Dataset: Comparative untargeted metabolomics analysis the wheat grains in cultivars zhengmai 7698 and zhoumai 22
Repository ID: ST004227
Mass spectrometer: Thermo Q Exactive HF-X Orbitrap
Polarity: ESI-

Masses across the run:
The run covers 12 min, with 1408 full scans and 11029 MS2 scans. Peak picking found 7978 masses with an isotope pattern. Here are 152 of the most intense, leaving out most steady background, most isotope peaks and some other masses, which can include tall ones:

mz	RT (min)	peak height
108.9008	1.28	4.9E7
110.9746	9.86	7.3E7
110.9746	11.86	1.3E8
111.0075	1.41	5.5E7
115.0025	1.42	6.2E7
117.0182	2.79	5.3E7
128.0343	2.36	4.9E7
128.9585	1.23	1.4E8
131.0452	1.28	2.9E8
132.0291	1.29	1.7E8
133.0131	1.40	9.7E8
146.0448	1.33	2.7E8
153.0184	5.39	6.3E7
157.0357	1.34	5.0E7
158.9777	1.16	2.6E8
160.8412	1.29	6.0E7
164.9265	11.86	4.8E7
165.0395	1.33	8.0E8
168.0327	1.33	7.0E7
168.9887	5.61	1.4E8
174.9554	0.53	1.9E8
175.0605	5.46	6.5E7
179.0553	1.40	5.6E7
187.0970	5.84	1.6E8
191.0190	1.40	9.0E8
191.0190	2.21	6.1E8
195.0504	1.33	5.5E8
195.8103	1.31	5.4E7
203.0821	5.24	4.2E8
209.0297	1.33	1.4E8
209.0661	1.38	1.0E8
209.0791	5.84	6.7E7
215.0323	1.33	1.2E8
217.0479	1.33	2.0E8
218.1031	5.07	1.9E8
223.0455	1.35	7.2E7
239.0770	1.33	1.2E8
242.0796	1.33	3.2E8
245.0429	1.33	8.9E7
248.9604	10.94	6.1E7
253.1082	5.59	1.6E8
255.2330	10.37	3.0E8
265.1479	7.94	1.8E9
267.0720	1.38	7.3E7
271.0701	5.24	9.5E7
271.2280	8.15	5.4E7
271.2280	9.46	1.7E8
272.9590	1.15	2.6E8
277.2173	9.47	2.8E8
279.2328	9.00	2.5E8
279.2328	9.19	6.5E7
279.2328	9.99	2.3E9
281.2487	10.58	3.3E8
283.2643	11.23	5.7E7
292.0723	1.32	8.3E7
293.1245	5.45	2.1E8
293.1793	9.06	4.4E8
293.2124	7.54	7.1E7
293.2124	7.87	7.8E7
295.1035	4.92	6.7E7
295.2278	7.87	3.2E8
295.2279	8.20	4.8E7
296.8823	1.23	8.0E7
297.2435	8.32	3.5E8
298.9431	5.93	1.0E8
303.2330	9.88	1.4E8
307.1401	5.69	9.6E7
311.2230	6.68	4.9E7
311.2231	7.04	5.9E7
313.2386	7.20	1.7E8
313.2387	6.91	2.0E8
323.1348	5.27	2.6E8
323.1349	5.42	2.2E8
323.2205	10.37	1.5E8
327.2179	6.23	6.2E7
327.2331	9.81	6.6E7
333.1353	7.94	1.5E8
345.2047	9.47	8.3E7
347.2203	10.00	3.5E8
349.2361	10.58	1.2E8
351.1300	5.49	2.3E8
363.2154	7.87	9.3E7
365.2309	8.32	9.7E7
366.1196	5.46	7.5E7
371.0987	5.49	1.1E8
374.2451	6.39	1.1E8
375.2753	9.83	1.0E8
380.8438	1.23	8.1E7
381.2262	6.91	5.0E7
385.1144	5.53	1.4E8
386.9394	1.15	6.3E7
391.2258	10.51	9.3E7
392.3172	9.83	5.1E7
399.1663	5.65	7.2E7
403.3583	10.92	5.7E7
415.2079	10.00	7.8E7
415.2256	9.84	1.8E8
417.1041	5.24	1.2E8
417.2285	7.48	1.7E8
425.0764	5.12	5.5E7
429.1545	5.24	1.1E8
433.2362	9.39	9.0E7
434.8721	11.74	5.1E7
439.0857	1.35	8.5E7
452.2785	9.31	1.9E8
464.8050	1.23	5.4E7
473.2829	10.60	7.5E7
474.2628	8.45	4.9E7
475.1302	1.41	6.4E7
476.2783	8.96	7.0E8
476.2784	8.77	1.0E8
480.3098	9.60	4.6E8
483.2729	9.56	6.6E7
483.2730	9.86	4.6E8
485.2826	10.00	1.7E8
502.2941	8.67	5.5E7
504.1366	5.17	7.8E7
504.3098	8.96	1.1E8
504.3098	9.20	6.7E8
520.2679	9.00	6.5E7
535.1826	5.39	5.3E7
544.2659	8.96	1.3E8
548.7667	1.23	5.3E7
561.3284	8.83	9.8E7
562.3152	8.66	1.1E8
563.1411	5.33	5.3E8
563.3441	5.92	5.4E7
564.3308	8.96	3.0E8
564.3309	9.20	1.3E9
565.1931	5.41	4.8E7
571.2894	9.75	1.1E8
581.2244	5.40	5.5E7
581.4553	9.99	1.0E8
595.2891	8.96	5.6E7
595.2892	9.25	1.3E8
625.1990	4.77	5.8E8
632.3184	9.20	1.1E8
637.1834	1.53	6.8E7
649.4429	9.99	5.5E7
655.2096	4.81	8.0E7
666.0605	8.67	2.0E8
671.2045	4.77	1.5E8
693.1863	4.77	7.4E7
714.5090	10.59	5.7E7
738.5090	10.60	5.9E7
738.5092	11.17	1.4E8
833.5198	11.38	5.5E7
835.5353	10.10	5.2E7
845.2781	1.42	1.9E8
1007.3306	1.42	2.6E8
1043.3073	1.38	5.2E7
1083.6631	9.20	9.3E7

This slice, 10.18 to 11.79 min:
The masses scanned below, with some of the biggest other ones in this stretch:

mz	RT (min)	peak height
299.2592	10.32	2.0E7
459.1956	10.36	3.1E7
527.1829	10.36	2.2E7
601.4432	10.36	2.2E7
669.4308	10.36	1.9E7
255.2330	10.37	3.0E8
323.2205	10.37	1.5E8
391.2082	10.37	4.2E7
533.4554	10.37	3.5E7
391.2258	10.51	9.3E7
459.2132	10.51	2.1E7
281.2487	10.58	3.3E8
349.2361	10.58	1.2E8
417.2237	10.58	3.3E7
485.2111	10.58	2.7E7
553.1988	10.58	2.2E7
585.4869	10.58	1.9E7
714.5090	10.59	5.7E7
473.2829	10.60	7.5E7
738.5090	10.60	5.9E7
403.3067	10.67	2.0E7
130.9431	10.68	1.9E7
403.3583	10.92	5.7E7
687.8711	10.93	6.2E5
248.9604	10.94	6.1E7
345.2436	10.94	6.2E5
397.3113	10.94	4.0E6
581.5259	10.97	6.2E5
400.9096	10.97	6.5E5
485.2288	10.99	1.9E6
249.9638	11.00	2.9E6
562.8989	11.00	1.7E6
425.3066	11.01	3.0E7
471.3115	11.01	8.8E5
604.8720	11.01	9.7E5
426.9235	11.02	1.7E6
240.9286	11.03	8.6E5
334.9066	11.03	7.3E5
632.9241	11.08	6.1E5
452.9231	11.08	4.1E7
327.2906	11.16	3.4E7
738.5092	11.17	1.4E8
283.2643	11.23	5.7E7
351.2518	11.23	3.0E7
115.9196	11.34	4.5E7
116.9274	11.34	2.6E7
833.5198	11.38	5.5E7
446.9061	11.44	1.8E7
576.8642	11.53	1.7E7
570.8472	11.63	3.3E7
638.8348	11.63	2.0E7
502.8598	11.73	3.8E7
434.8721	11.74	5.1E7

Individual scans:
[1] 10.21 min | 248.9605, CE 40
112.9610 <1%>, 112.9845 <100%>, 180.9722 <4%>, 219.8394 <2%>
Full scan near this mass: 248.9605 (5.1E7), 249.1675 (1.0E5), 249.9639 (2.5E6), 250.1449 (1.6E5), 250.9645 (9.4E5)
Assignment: Reads as inorganic or metal-containing ion. Estimated probability 0.65.

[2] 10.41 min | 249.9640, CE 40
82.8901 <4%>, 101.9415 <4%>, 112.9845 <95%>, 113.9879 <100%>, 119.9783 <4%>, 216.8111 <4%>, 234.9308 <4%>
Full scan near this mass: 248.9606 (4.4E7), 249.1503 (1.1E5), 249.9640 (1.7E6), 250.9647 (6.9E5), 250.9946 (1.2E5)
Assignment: Reads as inorganic or metal-containing ion. Estimated probability 0.65.

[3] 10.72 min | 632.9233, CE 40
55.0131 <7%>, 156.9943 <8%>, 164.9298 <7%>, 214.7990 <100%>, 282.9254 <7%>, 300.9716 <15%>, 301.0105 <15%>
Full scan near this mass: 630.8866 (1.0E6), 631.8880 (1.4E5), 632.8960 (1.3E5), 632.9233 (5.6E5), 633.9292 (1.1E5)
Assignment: Reads as inorganic or metal-containing ion. Estimated probability 0.65.

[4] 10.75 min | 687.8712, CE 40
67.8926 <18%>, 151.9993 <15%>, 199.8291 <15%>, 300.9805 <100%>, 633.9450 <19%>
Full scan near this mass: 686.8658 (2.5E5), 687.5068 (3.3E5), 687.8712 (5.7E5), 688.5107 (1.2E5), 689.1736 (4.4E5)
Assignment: Reads as inorganic or metal-containing ion. Estimated probability 0.65.

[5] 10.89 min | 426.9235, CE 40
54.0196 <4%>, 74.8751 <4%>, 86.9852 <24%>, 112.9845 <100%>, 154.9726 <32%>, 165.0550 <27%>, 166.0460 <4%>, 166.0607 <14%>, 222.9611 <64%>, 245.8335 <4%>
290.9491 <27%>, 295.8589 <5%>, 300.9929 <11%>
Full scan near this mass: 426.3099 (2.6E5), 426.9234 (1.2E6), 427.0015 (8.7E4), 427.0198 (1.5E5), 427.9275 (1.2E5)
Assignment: Reads as inorganic or metal-containing ion. Estimated probability 0.80.

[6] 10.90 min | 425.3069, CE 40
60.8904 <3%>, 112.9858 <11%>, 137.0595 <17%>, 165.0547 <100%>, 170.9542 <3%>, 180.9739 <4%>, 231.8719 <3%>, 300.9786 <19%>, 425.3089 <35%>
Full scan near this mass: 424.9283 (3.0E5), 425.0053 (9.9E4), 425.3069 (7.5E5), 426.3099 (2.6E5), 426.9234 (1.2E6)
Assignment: Ion C28H41O3-, likely [M-H]- of C28H42O3; structure open. Estimated probability 0.87. Likely class: Prenol lipids. A better scan would help confirm this.
Chance of each structure for C28H42O3 [M-H]-:
  CC(C)=CCCC(C)=CCCC(C)=CCCC1(C)CCc2c(C)c(C)c(O)c(O)c2O1 0.08
  CC(C)=CCCC(C)=CCCC(C)=CCCC1(C)CCc2c(CO)c(O)cc(C)c2O1 0.06
  CC(C)=CCCC(C)=CCCC(C)=CCCC1(C)CCc2cc(O)c(CO)c(C)c2O1 0.05
  CC(C)=CCCC(C)=CCCC(C)=CCCC1(C)CC(O)c2cc(O)c(C)c(C)c2O1 0.04
  none of these 0.77
Fragment ions:
  165.0547: C9H9O3-
  137.0595: C8H9O2-

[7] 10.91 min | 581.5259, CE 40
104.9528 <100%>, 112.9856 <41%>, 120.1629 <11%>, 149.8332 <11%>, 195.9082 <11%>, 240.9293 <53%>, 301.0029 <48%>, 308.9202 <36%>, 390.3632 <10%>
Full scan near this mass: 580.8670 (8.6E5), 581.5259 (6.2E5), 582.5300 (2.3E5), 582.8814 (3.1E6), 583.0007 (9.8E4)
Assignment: Reads as inorganic or metal-containing ion. Estimated probability 0.80. The spectrum may be mixed.

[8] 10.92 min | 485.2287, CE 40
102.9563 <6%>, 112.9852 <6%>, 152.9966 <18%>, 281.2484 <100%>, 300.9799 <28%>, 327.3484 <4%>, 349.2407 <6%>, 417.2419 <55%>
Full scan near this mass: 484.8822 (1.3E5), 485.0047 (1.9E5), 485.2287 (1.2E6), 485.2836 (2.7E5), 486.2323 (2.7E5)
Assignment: Tentative composition C22H39NaO8P-. Another ion of the same compound would help confirm this.

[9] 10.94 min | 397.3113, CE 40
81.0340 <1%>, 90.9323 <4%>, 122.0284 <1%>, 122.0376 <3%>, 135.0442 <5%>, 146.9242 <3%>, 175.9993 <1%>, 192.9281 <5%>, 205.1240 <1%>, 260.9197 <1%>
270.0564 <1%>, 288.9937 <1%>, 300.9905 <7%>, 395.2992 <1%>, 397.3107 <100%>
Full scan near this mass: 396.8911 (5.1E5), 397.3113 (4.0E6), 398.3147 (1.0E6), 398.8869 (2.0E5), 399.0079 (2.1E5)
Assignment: Ion formula C27H41O2-; adduct and structure open. A better scan would help confirm this.

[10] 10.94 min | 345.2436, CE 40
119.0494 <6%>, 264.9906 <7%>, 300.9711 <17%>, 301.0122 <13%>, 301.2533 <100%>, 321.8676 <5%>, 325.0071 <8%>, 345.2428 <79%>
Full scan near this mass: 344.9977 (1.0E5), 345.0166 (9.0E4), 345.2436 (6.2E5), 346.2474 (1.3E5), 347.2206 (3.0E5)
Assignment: Ion C22H33O3-, likely [M-H]- of C22H34O3; structure open.

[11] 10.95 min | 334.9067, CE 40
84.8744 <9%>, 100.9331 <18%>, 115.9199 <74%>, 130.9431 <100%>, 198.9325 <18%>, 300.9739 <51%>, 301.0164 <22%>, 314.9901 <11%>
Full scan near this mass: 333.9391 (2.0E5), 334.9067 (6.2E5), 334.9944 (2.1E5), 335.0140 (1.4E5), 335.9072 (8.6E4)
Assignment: Reads as inorganic or metal-containing ion. Estimated probability 0.80.

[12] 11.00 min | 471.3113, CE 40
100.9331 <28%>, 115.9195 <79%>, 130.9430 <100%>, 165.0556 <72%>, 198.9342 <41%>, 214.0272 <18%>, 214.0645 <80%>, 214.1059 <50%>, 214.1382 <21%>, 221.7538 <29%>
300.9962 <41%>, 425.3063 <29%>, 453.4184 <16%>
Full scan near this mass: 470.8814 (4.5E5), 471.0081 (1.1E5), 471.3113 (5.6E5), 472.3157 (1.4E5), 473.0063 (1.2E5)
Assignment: Appears at about the same time as scan 6, and the two masses fit one molecule, C28H42O3, as [M-H]- there and [M+HCOO]- here. So this ion is probably C29H43O5-.

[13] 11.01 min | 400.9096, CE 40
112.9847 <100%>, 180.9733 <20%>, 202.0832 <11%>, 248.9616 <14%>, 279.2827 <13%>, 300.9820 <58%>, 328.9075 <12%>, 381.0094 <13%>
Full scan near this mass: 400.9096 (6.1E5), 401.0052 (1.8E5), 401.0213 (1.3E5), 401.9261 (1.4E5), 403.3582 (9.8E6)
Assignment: Reads as inorganic or metal-containing ion. Estimated probability 0.80.

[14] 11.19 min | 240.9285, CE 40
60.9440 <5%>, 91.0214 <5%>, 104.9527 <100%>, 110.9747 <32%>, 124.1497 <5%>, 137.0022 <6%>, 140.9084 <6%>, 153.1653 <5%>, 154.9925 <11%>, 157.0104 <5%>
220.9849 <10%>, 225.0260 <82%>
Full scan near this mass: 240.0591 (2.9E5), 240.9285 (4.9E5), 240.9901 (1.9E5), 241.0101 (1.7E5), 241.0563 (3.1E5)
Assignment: Reads as inorganic or metal-containing ion. Estimated probability 0.80. The spectrum may be mixed.

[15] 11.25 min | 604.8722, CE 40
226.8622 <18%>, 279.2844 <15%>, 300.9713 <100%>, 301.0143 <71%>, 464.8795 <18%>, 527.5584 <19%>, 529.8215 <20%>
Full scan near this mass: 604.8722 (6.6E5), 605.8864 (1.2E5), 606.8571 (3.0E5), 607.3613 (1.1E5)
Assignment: Reads as inorganic or metal-containing ion. Estimated probability 0.65.

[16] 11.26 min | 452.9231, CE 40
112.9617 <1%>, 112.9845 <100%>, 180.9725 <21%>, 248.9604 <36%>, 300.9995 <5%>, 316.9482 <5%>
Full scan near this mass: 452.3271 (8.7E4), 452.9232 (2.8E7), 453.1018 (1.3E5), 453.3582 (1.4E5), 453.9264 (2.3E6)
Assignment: Reads as inorganic or metal-containing ion. Estimated probability 0.80.

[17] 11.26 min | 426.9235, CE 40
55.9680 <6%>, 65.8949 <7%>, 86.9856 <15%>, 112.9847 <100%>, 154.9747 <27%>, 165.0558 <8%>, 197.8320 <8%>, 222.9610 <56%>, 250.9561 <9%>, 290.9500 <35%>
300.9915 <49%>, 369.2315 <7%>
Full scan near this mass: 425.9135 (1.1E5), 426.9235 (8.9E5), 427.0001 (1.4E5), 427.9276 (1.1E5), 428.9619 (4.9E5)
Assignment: Reads as inorganic or metal-containing ion. Estimated probability 0.80.

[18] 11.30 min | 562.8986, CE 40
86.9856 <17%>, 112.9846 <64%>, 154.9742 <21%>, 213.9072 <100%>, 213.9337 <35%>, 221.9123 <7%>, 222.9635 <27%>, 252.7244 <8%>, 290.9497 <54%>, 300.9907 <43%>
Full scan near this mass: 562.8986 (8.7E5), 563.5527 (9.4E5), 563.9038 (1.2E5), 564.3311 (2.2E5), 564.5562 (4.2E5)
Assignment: Reads as inorganic or metal-containing ion. Estimated probability 0.65. The spectrum may be mixed.

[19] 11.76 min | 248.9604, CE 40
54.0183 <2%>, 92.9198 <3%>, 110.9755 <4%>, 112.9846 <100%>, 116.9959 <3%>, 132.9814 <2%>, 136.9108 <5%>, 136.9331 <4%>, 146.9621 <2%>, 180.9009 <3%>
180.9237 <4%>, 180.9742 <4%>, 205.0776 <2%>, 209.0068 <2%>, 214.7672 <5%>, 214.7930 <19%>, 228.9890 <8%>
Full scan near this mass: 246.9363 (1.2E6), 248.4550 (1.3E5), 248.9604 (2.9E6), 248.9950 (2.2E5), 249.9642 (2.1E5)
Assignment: Probably not a sample metabolite as such: salt cluster ion, C4O4F6Na-. A better scan would help confirm this. Estimated probability 0.95.

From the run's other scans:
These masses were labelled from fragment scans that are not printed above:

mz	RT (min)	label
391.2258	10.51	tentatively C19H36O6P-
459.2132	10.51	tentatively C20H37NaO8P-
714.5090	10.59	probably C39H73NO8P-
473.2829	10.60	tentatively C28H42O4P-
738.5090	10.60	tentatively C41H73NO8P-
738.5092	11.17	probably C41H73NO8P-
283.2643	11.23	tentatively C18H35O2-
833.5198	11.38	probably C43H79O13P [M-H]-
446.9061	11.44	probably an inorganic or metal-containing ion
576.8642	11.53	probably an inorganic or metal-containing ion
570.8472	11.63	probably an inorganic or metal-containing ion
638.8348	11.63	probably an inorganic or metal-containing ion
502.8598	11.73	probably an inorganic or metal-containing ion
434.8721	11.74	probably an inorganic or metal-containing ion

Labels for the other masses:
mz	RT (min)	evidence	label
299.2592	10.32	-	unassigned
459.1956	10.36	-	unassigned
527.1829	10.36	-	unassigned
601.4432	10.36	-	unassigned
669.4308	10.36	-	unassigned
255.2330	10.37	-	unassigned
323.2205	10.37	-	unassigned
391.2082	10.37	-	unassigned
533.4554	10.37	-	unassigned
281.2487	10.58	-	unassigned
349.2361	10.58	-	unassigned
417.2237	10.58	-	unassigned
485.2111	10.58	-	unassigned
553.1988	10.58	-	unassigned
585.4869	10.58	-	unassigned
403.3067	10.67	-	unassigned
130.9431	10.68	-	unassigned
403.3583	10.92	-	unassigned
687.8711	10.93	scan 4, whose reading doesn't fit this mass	unassigned
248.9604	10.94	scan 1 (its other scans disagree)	probably an inorganic or metal-containing ion
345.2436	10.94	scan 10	probably C22H34O3 [M-H]-
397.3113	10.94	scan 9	probably C27H41O2-
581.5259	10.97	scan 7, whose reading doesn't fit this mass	unassigned
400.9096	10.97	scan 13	probably an inorganic or metal-containing ion
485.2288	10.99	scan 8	tentatively C22H39NaO8P-
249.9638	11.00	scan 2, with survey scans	probably an isotope peak of 248.9604
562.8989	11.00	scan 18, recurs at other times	probably an inorganic or metal-containing ion (perhaps background, or a peak's tail)
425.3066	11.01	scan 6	probably C28H42O3 [M-H]-
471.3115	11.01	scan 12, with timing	probably [M+HCOO]- of the molecule that gives 425.3066 (C28H42O3)
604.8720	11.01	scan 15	probably an inorganic or metal-containing ion
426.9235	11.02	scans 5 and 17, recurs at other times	probably an inorganic or metal-containing ion (perhaps background, or a peak's tail)
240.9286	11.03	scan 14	probably an inorganic or metal-containing ion
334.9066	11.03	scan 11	probably an inorganic or metal-containing ion
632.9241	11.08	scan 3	probably an inorganic or metal-containing ion
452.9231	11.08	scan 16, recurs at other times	probably an inorganic or metal-containing ion (perhaps background, or a peak's tail)
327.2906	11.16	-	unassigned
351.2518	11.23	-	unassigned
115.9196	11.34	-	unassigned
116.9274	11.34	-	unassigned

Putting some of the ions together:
- At 11.01 min, 2 masses probably come from one molecule, C28H42O3: 425.3066 [M-H]- and 471.3115 [M+HCOO]-.